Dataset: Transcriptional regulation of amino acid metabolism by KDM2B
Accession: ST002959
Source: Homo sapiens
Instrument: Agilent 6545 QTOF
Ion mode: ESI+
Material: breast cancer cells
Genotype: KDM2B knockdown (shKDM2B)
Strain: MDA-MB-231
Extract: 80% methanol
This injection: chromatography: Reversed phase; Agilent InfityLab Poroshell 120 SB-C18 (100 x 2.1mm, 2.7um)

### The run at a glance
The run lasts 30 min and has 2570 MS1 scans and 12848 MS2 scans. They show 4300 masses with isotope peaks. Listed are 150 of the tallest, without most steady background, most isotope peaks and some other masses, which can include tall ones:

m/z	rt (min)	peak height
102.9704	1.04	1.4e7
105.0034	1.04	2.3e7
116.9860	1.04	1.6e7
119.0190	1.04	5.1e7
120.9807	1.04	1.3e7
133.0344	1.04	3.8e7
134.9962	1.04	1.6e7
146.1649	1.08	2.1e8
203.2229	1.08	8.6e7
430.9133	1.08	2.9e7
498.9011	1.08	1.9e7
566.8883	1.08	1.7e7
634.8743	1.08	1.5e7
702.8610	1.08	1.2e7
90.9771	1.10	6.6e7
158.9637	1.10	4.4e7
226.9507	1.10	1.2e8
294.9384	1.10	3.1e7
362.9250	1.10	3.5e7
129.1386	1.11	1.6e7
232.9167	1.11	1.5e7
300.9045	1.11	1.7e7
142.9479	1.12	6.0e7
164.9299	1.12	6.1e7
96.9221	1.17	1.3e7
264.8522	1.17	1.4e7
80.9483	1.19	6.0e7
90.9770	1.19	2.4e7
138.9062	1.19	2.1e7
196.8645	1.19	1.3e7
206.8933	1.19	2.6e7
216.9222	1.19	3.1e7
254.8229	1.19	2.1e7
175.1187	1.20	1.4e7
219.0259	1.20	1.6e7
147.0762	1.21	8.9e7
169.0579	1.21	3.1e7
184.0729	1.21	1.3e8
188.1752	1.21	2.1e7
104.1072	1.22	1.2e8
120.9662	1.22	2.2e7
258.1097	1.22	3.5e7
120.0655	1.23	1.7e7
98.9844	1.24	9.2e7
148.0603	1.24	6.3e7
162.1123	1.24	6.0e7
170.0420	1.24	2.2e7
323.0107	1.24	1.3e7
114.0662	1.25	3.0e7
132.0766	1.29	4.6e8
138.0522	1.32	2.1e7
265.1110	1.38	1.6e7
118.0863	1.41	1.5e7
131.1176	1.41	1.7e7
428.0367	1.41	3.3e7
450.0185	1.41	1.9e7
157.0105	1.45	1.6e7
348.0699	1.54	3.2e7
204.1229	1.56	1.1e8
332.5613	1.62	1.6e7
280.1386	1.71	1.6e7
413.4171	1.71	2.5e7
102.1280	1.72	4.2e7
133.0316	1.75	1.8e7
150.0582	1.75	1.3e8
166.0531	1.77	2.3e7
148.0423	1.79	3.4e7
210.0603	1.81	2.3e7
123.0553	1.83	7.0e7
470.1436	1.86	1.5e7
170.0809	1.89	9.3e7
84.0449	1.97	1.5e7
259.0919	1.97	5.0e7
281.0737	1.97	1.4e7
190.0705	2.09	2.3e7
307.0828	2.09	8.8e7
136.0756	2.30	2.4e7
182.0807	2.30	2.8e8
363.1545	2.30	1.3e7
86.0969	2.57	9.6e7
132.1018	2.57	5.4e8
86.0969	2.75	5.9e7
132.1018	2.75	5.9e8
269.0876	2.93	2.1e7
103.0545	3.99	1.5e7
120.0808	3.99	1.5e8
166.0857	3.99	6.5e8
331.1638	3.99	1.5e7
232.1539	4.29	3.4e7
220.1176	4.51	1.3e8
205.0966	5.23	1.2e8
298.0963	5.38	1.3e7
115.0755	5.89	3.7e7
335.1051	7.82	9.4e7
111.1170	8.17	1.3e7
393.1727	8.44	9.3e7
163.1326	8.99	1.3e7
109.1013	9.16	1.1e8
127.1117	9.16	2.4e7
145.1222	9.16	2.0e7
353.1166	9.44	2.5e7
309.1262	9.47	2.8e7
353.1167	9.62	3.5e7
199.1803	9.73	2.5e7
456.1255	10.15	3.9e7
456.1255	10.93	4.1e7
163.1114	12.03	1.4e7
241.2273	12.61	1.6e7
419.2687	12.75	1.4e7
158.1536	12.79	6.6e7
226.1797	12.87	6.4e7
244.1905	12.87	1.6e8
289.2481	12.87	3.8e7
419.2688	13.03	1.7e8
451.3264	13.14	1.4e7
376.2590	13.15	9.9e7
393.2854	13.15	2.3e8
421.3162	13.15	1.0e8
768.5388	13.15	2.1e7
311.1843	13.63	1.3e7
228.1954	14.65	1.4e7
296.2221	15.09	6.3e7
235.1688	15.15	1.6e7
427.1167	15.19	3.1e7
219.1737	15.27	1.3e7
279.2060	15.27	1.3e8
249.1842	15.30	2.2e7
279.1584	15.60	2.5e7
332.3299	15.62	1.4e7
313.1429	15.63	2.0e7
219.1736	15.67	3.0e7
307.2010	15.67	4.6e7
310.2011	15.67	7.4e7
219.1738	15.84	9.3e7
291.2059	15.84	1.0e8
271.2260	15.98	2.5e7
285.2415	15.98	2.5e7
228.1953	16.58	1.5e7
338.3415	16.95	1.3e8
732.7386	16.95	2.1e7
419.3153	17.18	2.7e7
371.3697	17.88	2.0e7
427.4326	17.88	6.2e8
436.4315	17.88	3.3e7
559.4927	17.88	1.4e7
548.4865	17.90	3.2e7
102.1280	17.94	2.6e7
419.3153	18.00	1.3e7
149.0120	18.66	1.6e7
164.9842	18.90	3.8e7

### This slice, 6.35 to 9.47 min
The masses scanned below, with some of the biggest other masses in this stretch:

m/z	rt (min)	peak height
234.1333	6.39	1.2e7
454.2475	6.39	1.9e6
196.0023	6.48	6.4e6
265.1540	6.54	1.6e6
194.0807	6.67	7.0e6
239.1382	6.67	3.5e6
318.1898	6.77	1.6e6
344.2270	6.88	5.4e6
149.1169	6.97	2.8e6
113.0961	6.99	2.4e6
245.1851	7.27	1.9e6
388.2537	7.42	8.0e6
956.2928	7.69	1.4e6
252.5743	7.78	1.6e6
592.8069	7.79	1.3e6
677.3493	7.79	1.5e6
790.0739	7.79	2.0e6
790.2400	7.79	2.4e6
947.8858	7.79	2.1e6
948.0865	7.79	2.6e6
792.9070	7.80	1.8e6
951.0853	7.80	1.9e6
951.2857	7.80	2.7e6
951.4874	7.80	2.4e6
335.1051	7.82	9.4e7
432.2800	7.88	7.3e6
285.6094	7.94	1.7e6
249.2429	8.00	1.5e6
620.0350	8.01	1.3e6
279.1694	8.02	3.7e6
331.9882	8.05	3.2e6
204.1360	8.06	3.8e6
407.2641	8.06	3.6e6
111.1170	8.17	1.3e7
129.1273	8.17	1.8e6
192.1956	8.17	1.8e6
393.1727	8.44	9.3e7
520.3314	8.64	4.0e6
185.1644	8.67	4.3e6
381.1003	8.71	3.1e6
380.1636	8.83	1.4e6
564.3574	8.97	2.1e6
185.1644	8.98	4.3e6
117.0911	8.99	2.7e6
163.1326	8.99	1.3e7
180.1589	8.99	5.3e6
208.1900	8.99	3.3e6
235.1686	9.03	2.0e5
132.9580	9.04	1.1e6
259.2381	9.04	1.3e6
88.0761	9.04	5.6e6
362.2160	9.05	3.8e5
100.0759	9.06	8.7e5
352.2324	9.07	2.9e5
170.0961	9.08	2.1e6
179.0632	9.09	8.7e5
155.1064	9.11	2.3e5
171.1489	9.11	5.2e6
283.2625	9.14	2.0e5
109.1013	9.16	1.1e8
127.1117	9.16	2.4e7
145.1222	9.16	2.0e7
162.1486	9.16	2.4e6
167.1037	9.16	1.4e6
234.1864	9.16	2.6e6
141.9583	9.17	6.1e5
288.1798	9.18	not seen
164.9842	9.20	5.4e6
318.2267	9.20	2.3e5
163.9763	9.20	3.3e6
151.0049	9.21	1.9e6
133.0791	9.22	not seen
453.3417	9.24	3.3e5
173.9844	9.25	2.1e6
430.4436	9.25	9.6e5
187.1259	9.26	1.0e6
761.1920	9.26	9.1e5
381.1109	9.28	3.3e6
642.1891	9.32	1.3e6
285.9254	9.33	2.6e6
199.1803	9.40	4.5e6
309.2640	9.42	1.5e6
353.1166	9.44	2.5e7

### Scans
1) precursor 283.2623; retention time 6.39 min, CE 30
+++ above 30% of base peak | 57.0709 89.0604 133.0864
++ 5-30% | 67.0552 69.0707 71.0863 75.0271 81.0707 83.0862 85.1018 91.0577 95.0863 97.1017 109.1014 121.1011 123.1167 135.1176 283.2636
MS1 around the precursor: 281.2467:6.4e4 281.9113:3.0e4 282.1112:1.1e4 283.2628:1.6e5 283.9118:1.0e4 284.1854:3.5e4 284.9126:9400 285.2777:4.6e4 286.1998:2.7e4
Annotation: The ion is C18H35O2+. (p = 1.00).
Fragment ions:
  57.0709 = C4H9+
  67.0552 = C5H7+
  69.0707 = C5H9+
  71.0863 = C5H11+
  81.0707 = C6H9+
  83.0862 = C6H11+
  85.1018 = C6H13+
  95.0863 = C7H11+
  97.1017 = C7H13+
  109.1014 = C8H13+
  121.1011 = C9H13+
  123.1167 = C9H15+
  135.1176 = C10H15+
  283.2636 = C18H35O2+ precursor

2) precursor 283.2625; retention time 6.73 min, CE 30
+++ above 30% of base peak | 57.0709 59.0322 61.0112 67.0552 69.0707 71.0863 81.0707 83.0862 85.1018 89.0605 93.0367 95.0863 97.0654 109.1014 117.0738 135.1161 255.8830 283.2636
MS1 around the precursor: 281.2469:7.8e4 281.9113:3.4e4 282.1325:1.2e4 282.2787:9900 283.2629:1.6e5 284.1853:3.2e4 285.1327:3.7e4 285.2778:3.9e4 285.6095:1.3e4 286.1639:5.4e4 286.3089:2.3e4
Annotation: Ion C18H35O2+, likely [M+H]+ of C18H34O2; structure open. A better scan would help confirm this. (p = 0.76).
Fragment ions:
  57.0709 = C4H9+
  67.0552 = C5H7+
  69.0707 = C5H9+
  71.0863 = C5H11+
  81.0707 = C6H9+
  83.0862 = C6H11+
  85.1018 = C6H13+
  95.0863 = C7H11+
  97.0654 = C6H9O+
  109.1014 = C8H13+
  283.2636 = C18H35O2+ precursor

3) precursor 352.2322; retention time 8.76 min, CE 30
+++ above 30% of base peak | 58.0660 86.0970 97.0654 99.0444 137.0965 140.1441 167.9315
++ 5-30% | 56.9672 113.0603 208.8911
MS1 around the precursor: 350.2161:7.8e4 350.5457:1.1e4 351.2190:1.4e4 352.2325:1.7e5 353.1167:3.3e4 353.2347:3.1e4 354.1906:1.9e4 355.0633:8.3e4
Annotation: Best ion formula, uncertain: C16H34NO7+. A better scan would help confirm this. (p = 0.74).
Fragment ions:
  58.0660 = C3H8N+
  86.0970 = C5H12N+
  97.0654 = C6H9O+
  99.0444 = C5H7O2+
  113.0603 = C6H9O2+
  137.0965 = C9H13O+
  140.1441 = C9H18N+

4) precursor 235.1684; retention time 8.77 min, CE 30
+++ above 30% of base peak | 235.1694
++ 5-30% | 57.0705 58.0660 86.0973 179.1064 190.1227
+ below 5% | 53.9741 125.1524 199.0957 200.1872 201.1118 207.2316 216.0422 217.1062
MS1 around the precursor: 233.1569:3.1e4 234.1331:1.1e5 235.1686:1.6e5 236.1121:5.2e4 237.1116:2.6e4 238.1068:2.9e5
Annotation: Precursor loses C4H8 to 179.1064. Low-mass fragments fit 57.0705 C4H9+.

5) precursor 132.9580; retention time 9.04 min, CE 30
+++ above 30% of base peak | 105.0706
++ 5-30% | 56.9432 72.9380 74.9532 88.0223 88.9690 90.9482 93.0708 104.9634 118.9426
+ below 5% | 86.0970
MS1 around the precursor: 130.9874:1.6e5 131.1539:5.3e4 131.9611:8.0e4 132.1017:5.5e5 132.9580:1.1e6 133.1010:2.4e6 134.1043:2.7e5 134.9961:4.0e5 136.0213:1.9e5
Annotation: No annotation. The spectrum may be mixed.

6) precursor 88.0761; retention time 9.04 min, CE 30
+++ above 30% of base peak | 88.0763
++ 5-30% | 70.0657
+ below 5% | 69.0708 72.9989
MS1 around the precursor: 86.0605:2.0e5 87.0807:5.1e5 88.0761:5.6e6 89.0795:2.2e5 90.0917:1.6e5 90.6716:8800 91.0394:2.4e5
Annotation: The ion is C4H10NO+. (p = 0.92).
Chance of each structure:
  Diethanolamine, OCCNCCO as [M+H-H2O]+, p=28%
  1,2-dimethylaziridin-2-ol, CN1CC1(C)O as [M+H]+, p=5%
  2-(1-Aziridinyl)ethanol, OCCN1CC1 as [M+H]+, p=4%
  something else, p=63%
Fragment ions:
  70.0657 = C4H8N+ (loss of H2O)
  88.0763 = C4H10NO+ precursor

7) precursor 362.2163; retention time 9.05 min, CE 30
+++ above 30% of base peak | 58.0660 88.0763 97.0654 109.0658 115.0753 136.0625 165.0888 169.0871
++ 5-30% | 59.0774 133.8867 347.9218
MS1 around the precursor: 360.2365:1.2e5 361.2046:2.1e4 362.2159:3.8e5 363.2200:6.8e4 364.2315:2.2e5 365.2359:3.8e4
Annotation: Best ion formula, uncertain: C17H32NO7+. A better scan would help confirm this. (p = 0.86).
Fragment ions:
  97.0654 = C6H9O+
  109.0658 = C7H9O+
  115.0753 = C6H11O2+
  169.0871 = C9H13O3+

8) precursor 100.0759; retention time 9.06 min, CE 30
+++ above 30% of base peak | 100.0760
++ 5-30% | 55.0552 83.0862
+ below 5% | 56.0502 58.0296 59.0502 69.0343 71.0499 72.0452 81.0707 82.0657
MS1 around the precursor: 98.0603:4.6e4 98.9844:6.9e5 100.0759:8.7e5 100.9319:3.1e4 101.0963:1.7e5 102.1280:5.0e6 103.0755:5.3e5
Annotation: Best ion formula, uncertain: C5H10NO+. (p = 0.85).
Fragment ions:
  55.0552 = C4H7+ (loss of CH3NO)
  56.0502 = C3H6N+ (loss of C2H4O)
  58.0296 = C2H4NO+ (loss of C3H6)
  59.0502 = C3H7O+ (loss of C2H3N)
  69.0343 = C4H5O+ (loss of CH5N)
  71.0499 = C4H7O+ (loss of CH3N)
  72.0452 = C3H6NO+ (loss of C2H4)
  82.0657 = C5H8N+ (loss of H2O)
  100.0760 = C5H10NO+ precursor

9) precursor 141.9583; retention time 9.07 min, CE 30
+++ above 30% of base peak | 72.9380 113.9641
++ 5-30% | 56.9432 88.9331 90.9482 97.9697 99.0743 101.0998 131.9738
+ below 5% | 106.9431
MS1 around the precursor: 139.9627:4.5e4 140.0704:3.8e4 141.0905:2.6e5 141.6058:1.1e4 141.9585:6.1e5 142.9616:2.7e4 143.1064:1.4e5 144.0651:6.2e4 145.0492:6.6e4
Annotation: Likely inorganic or metal-containing ion. (p = 0.80)

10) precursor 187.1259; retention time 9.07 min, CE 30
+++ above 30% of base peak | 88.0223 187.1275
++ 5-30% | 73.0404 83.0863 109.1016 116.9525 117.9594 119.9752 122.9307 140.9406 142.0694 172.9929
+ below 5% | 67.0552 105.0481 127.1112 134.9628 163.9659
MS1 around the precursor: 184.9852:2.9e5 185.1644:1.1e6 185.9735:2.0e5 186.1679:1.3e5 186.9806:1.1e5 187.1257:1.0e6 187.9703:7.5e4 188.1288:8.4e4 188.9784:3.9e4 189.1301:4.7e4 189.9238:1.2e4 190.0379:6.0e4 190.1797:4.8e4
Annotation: Tentatively 3-cyclohexyl-1,1-dimethylthiourea, CN(C)C(=S)NC1CCCCC1 (C9H18N2S, [M+H]+). (p = 0.59).
Chance of each structure for C9H18N2S [M+H]+:
  3-cyclohexyl-1,1-dimethylthiourea, CN(C)C(=S)NC1CCCCC1, p=59%
  something else, p=41%
Fragment ions:
  67.0552 = C5H7+
  83.0863 = C6H11+
  88.0223 = C3H6NS+ (loss of C6H13N)
  105.0481 = C3H9N2S+ (loss of C6H10)
  109.1016 = C8H13+ (loss of CH6N2S)
  142.0694 = C7H12NS+ (loss of C2H7N)
  187.1275 = C9H19N2S+ precursor

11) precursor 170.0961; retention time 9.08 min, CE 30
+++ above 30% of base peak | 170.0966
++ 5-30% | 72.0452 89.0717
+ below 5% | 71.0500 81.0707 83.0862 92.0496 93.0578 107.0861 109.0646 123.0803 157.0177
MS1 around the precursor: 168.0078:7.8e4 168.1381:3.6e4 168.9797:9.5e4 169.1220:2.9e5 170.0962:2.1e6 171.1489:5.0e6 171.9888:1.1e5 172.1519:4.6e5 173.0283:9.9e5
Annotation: The ion is C12H12N+.

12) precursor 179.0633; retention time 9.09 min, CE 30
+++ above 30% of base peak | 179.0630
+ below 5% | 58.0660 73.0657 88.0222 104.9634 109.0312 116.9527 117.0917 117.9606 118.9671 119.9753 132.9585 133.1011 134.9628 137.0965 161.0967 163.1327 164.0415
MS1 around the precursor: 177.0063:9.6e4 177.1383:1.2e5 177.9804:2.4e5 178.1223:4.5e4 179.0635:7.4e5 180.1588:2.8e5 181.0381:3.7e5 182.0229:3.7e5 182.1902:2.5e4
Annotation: Low-mass fragments fit 117.0917 C6H13O2+.

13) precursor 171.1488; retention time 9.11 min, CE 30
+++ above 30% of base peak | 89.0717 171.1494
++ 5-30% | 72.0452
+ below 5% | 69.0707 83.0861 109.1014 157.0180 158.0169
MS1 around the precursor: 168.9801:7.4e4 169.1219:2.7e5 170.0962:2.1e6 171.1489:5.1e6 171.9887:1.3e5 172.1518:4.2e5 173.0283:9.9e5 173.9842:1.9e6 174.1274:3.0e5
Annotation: Tentatively 3-Cyclohexyl-1,1-dimethylurea, CN(C)C(=O)NC1CCCCC1 (C9H18N2O, [M+H]+). (p = 0.64).
Chance of each structure for C9H18N2O [M+H]+:
  3-Cyclohexyl-1,1-dimethylurea, CN(C)C(=O)NC1CCCCC1, p=64%
  something else, p=36%
Fragment ions:
  69.0707 = C5H9+
  72.0452 = C3H6NO+ (loss of C6H13N)
  83.0861 = C6H11+ (loss of C3H8N2O)
  89.0717 = C3H9N2O+ (loss of C6H10)
  109.1014 = C8H13+ (loss of CH6N2O)
  171.1494 = C9H19N2O+ precursor

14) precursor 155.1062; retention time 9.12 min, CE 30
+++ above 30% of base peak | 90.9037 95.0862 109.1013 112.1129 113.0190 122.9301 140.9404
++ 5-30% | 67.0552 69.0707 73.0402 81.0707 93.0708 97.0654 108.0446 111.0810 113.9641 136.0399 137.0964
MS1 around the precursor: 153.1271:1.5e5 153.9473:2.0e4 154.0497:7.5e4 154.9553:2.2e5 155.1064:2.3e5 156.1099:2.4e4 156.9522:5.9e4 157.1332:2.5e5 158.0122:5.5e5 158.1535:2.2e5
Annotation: Ion C9H15O2+, likely [M+H]+ of C9H14O2; structure open. Much of the strong signal is not assigned to this ion.

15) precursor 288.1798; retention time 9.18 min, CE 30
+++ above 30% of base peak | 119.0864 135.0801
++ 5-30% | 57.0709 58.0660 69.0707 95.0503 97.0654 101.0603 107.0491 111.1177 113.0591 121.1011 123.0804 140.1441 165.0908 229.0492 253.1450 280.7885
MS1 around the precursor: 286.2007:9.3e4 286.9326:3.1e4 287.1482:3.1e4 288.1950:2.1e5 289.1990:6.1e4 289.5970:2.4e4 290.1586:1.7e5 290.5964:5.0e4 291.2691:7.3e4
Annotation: Ion C14H26NO5+, likely [M+NH4]+ of C14H22O5; structure open. (p = 0.83).
Fragment ions:
  57.0709 = C4H9+
  69.0707 = C5H9+
  95.0503 = C6H7O+
  97.0654 = C6H9O+
  101.0603 = C5H9O2+
  107.0491 = C7H7O+
  111.1177 = C8H15+
  113.0591 = C6H9O2+
  119.0864 = C9H11+
  121.1011 = C9H13+
  123.0804 = C8H11O+
  135.0801 = C9H11O+
  253.1450 = C14H21O4+ (loss of H2O + NH3)

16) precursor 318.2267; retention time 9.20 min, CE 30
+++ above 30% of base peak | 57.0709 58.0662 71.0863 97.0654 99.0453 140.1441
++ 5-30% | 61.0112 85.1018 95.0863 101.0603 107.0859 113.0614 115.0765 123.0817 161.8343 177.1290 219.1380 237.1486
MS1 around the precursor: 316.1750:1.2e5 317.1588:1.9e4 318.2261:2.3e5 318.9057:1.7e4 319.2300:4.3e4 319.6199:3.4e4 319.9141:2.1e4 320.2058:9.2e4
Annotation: Best ion formula, uncertain: C16H32NO5+. A better scan would help confirm this. (p = 0.77).
Fragment ions:
  57.0709 = C4H9+
  58.0662 = C3H8N+
  71.0863 = C5H11+
  85.1018 = C6H13+
  95.0863 = C7H11+
  97.0654 = C6H9O+
  99.0453 = C5H7O2+
  101.0603 = C5H9O2+
  107.0859 = C8H11+
  115.0765 = C6H11O2+
  123.0817 = C8H11O+
  140.1441 = C9H18N+
  219.1380 = C14H19O2+
  237.1486 = C14H21O3+

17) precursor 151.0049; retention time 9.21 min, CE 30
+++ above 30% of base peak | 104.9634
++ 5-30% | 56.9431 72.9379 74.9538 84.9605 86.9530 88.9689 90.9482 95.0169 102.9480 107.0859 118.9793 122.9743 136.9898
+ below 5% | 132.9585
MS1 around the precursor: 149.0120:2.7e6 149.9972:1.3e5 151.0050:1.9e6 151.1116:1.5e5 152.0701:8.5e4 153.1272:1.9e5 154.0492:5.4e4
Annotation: Likely inorganic or metal-containing ion. (p = 0.80)

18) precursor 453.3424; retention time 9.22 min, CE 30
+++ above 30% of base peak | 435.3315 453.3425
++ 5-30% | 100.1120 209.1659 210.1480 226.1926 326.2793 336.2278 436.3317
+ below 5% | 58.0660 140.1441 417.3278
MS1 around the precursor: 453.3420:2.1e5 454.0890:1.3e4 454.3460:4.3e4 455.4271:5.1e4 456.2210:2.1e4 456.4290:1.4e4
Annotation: The ion is C24H45N4O4+. A better scan would help confirm this.

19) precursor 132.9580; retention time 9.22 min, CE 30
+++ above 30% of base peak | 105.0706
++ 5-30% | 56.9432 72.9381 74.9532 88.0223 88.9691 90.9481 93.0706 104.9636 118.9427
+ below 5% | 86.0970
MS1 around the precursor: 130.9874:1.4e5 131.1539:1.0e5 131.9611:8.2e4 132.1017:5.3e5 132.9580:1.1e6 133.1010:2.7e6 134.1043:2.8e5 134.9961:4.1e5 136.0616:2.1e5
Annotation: Unassigned. The spectrum may be mixed.

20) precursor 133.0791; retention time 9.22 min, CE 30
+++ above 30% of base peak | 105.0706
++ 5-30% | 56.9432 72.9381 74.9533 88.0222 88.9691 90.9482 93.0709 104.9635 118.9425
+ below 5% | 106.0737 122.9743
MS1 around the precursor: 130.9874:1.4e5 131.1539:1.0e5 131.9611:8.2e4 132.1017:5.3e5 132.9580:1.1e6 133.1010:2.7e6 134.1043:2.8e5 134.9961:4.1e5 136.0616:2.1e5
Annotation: Best ion formula, uncertain: C5H13N2S+. Much of the strong signal is not assigned to this ion.

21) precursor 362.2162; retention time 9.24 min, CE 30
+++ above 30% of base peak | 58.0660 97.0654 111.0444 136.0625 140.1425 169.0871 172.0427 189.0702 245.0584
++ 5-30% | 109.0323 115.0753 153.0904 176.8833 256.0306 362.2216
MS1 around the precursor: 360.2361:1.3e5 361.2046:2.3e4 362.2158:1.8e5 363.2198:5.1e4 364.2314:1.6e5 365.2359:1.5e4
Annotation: Best ion formula, uncertain: C17H32NO7+. A better scan would help confirm this.

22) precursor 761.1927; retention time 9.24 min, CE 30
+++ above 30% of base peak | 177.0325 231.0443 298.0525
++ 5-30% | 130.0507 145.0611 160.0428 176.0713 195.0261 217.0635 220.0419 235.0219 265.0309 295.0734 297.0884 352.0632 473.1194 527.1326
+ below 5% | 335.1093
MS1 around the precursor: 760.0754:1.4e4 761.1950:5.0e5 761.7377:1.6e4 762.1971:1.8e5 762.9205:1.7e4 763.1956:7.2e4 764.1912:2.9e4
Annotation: Low-mass fragments fit 145.0611 C5H9N2O3+, 130.0507 C5H8NO3+.

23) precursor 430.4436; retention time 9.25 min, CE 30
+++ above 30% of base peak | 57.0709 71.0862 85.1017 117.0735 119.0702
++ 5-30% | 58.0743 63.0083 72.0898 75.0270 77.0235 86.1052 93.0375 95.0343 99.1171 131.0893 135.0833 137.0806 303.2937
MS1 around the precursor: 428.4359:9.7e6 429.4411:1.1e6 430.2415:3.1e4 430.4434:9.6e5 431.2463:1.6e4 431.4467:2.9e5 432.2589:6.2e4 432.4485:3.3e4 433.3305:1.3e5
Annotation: Low-mass fragments fit 119.0702 C5H11O3+, 99.1171 C7H15+, 85.1017 C6H13+, 77.0235 C2H5O3+, 71.0862 C5H11+.

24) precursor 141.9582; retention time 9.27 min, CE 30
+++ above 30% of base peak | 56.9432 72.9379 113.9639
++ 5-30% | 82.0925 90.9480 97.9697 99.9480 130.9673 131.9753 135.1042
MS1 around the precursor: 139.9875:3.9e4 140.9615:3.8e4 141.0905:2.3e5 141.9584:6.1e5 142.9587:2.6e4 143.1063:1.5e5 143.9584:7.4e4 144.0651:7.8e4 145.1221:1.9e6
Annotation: Likely inorganic or metal-containing ion. (p = 0.80)

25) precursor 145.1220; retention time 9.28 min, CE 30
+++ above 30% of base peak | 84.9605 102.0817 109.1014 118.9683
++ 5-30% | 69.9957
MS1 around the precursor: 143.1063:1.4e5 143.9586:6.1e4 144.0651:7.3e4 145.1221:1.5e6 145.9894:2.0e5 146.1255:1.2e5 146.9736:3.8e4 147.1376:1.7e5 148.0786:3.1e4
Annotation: Ion C8H17O2+, likely [M+H]+ of C8H16O2; structure open. Much of the strong signal is not assigned to this ion.

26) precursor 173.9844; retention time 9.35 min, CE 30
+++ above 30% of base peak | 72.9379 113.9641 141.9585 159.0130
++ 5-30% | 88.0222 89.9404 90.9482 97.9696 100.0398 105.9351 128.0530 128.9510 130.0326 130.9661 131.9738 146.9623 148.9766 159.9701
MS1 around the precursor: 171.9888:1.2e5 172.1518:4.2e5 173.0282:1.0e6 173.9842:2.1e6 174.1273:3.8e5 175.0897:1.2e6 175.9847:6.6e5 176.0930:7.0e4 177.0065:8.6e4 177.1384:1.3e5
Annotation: Likely inorganic or metal-containing ion. (p = 0.80)

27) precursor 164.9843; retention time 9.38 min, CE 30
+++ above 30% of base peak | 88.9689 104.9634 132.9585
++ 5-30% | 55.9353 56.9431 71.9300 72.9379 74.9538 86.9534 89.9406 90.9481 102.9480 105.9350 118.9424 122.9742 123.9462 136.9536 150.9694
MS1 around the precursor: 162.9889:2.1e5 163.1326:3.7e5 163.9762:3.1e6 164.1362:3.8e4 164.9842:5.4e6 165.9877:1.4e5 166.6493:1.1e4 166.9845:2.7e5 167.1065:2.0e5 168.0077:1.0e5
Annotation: Likely inorganic or metal-containing ion. (p = 0.80)

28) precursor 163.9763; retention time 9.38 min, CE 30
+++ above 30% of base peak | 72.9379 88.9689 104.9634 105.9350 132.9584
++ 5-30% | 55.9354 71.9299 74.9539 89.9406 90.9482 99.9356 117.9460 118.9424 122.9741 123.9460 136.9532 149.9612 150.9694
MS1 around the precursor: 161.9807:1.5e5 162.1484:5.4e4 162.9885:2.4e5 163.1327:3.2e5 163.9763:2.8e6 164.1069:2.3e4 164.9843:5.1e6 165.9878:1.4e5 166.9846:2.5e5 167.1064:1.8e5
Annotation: Likely inorganic or metal-containing ion. (p = 0.80)

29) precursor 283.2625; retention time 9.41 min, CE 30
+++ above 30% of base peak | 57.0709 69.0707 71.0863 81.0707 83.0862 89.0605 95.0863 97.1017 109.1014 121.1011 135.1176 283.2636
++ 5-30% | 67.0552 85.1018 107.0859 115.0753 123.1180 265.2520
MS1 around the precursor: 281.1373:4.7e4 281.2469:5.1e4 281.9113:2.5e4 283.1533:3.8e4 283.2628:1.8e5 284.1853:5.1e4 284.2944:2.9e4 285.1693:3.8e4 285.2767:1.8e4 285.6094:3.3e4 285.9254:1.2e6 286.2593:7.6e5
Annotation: Ion C18H35O2+, likely [M+H]+ of C18H34O2; structure open. (p = 0.78).
Fragment ions:
  57.0709 = C4H9+
  67.0552 = C5H7+
  69.0707 = C5H9+
  71.0863 = C5H11+
  81.0707 = C6H9+
  83.0862 = C6H11+
  85.1018 = C6H13+
  95.0863 = C7H11+
  97.1017 = C7H13+
  107.0859 = C8H11+
  109.1014 = C8H13+
  115.0753 = C6H11O2+
  121.1011 = C9H13+
  123.1180 = C9H15+
  135.1176 = C10H15+
  283.2636 = C18H35O2+ precursor

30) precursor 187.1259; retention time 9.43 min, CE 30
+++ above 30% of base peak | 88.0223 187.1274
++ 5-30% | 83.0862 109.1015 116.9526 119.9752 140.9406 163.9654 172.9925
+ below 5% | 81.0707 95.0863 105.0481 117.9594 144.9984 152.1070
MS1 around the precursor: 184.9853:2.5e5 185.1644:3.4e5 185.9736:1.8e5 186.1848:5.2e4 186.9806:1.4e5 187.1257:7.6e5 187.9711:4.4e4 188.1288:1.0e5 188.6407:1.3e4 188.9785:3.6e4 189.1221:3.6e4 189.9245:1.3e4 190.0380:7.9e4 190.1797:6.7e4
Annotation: Ion C9H19N2S+, likely [M+H]+ of C9H18N2S; structure open. (p = 0.72).
Chance of each structure for C9H18N2S [M+H]+:
  3-cyclohexyl-1,1-dimethylthiourea, CN(C)C(=S)NC1CCCCC1, p=45%
  something else, p=55%
Fragment ions:
  81.0707 = C6H9+
  83.0862 = C6H11+
  88.0223 = C3H6NS+ (loss of C6H13N)
  95.0863 = C7H11+ (loss of C2H8N2S)
  105.0481 = C3H9N2S+ (loss of C6H10)
  109.1015 = C8H13+ (loss of CH6N2S)
  187.1274 = C9H19N2S+ precursor

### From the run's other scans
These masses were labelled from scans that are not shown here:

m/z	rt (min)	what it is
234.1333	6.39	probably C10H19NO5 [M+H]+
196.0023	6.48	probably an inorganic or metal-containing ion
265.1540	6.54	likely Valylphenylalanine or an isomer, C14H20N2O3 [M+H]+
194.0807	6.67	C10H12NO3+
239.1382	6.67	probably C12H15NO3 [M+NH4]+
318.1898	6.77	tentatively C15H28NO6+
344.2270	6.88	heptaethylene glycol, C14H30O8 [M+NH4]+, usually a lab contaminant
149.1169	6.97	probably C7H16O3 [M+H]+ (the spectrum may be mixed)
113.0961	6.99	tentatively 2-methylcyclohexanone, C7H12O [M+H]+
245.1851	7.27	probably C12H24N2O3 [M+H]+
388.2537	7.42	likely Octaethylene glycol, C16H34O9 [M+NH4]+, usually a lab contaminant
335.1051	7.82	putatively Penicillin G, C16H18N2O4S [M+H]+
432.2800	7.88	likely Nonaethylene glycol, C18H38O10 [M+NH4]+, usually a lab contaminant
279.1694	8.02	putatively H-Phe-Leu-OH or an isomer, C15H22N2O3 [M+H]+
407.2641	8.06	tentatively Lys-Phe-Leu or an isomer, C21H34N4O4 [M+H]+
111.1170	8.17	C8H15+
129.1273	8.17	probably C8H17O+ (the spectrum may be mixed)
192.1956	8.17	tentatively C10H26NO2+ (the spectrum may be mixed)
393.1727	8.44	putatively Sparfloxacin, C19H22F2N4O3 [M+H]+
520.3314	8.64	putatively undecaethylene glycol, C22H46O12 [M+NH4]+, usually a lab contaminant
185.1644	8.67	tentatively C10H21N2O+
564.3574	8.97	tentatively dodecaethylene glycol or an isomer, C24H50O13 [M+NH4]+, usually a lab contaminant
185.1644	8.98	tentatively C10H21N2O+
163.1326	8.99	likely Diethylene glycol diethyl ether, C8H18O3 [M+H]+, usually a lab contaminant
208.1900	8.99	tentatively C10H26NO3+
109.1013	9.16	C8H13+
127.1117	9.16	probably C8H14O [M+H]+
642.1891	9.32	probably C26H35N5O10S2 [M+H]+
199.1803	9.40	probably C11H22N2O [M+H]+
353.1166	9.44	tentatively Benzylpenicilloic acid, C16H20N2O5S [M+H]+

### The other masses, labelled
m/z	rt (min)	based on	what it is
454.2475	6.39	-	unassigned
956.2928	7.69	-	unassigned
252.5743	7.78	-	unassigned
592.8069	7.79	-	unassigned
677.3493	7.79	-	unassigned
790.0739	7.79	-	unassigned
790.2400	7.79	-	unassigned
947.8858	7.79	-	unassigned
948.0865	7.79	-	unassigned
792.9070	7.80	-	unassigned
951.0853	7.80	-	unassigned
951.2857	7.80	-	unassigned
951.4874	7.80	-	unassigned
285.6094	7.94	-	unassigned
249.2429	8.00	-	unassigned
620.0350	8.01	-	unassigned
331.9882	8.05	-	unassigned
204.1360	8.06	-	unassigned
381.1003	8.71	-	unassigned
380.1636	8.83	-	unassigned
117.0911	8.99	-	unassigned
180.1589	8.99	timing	probably [M+NH4]+ of the molecule that gives 163.1326 (likely Diethylene glycol diethyl ether), usually a lab contaminant
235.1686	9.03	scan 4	unassigned
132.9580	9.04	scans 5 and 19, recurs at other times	unassigned (perhaps background, or a peak's tail)
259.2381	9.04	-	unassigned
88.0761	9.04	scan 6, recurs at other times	C4H10NO+ (perhaps background, or a peak's tail)
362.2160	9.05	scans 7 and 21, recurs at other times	tentatively C17H32NO7+ (perhaps background, or a peak's tail)
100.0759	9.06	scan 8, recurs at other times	tentatively C5H10NO+ (perhaps background, or a peak's tail)
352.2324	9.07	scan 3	tentatively C16H34NO7+
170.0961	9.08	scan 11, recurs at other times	probably C12H12N+ (perhaps background, or a peak's tail)
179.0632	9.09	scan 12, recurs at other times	unassigned (perhaps background, or a peak's tail)
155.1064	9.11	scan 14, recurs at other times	probably C9H14O2 [M+H]+ (the spectrum may be mixed) (perhaps background, or a peak's tail)
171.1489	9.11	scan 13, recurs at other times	tentatively 3-Cyclohexyl-1,1-dimethylurea, C9H18N2O [M+H]+ (perhaps background, or a peak's tail)
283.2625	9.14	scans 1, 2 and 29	probably C18H34O2 [M+H]+
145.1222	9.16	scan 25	probably C8H16O2 [M+H]+ (the spectrum may be mixed)
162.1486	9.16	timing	probably [M+NH4]+ of the molecule that gives 145.1222 (C8H16O2)
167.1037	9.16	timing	probably [M+Na]+ of the molecule that gives 145.1222 (C8H16O2)
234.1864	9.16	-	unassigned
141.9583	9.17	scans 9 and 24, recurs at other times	probably an inorganic or metal-containing ion (perhaps background, or a peak's tail)
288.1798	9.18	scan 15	probably C14H22O5 [M+NH4]+ (not in the survey scan, so doubtful)
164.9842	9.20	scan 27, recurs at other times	probably an inorganic or metal-containing ion (perhaps background, or a peak's tail)
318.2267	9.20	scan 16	tentatively C16H32NO5+
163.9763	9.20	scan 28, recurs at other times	probably an inorganic or metal-containing ion (perhaps background, or a peak's tail)
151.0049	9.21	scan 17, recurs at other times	probably an inorganic or metal-containing ion (perhaps background, or a peak's tail)
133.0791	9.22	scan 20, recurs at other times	tentatively C5H13N2S+ (the spectrum may be mixed) (not in the survey scan, so doubtful) (perhaps background, or a peak's tail)
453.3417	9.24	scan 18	probably C24H45N4O4+
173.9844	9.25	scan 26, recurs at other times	probably an inorganic or metal-containing ion (perhaps background, or a peak's tail)
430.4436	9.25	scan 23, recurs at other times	unassigned (perhaps background, or a peak's tail)
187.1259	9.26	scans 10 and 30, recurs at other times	tentatively 3-cyclohexyl-1,1-dimethylthiourea, C9H18N2S [M+H]+ (perhaps background, or a peak's tail)
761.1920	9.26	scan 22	unassigned
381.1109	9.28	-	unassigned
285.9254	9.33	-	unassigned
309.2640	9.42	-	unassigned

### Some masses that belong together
- At 8.99 min, 2 masses probably come from one molecule, likely Diethylene glycol diethyl ether (C8H18O3), usually a lab contaminant: 163.1326 [M+H]+ and 180.1589 [M+NH4]+.
- At 9.16 min, 3 masses probably come from one molecule, C8H16O2: 145.1222 [M+H]+, 167.1037 [M+Na]+ and 162.1486 [M+NH4]+.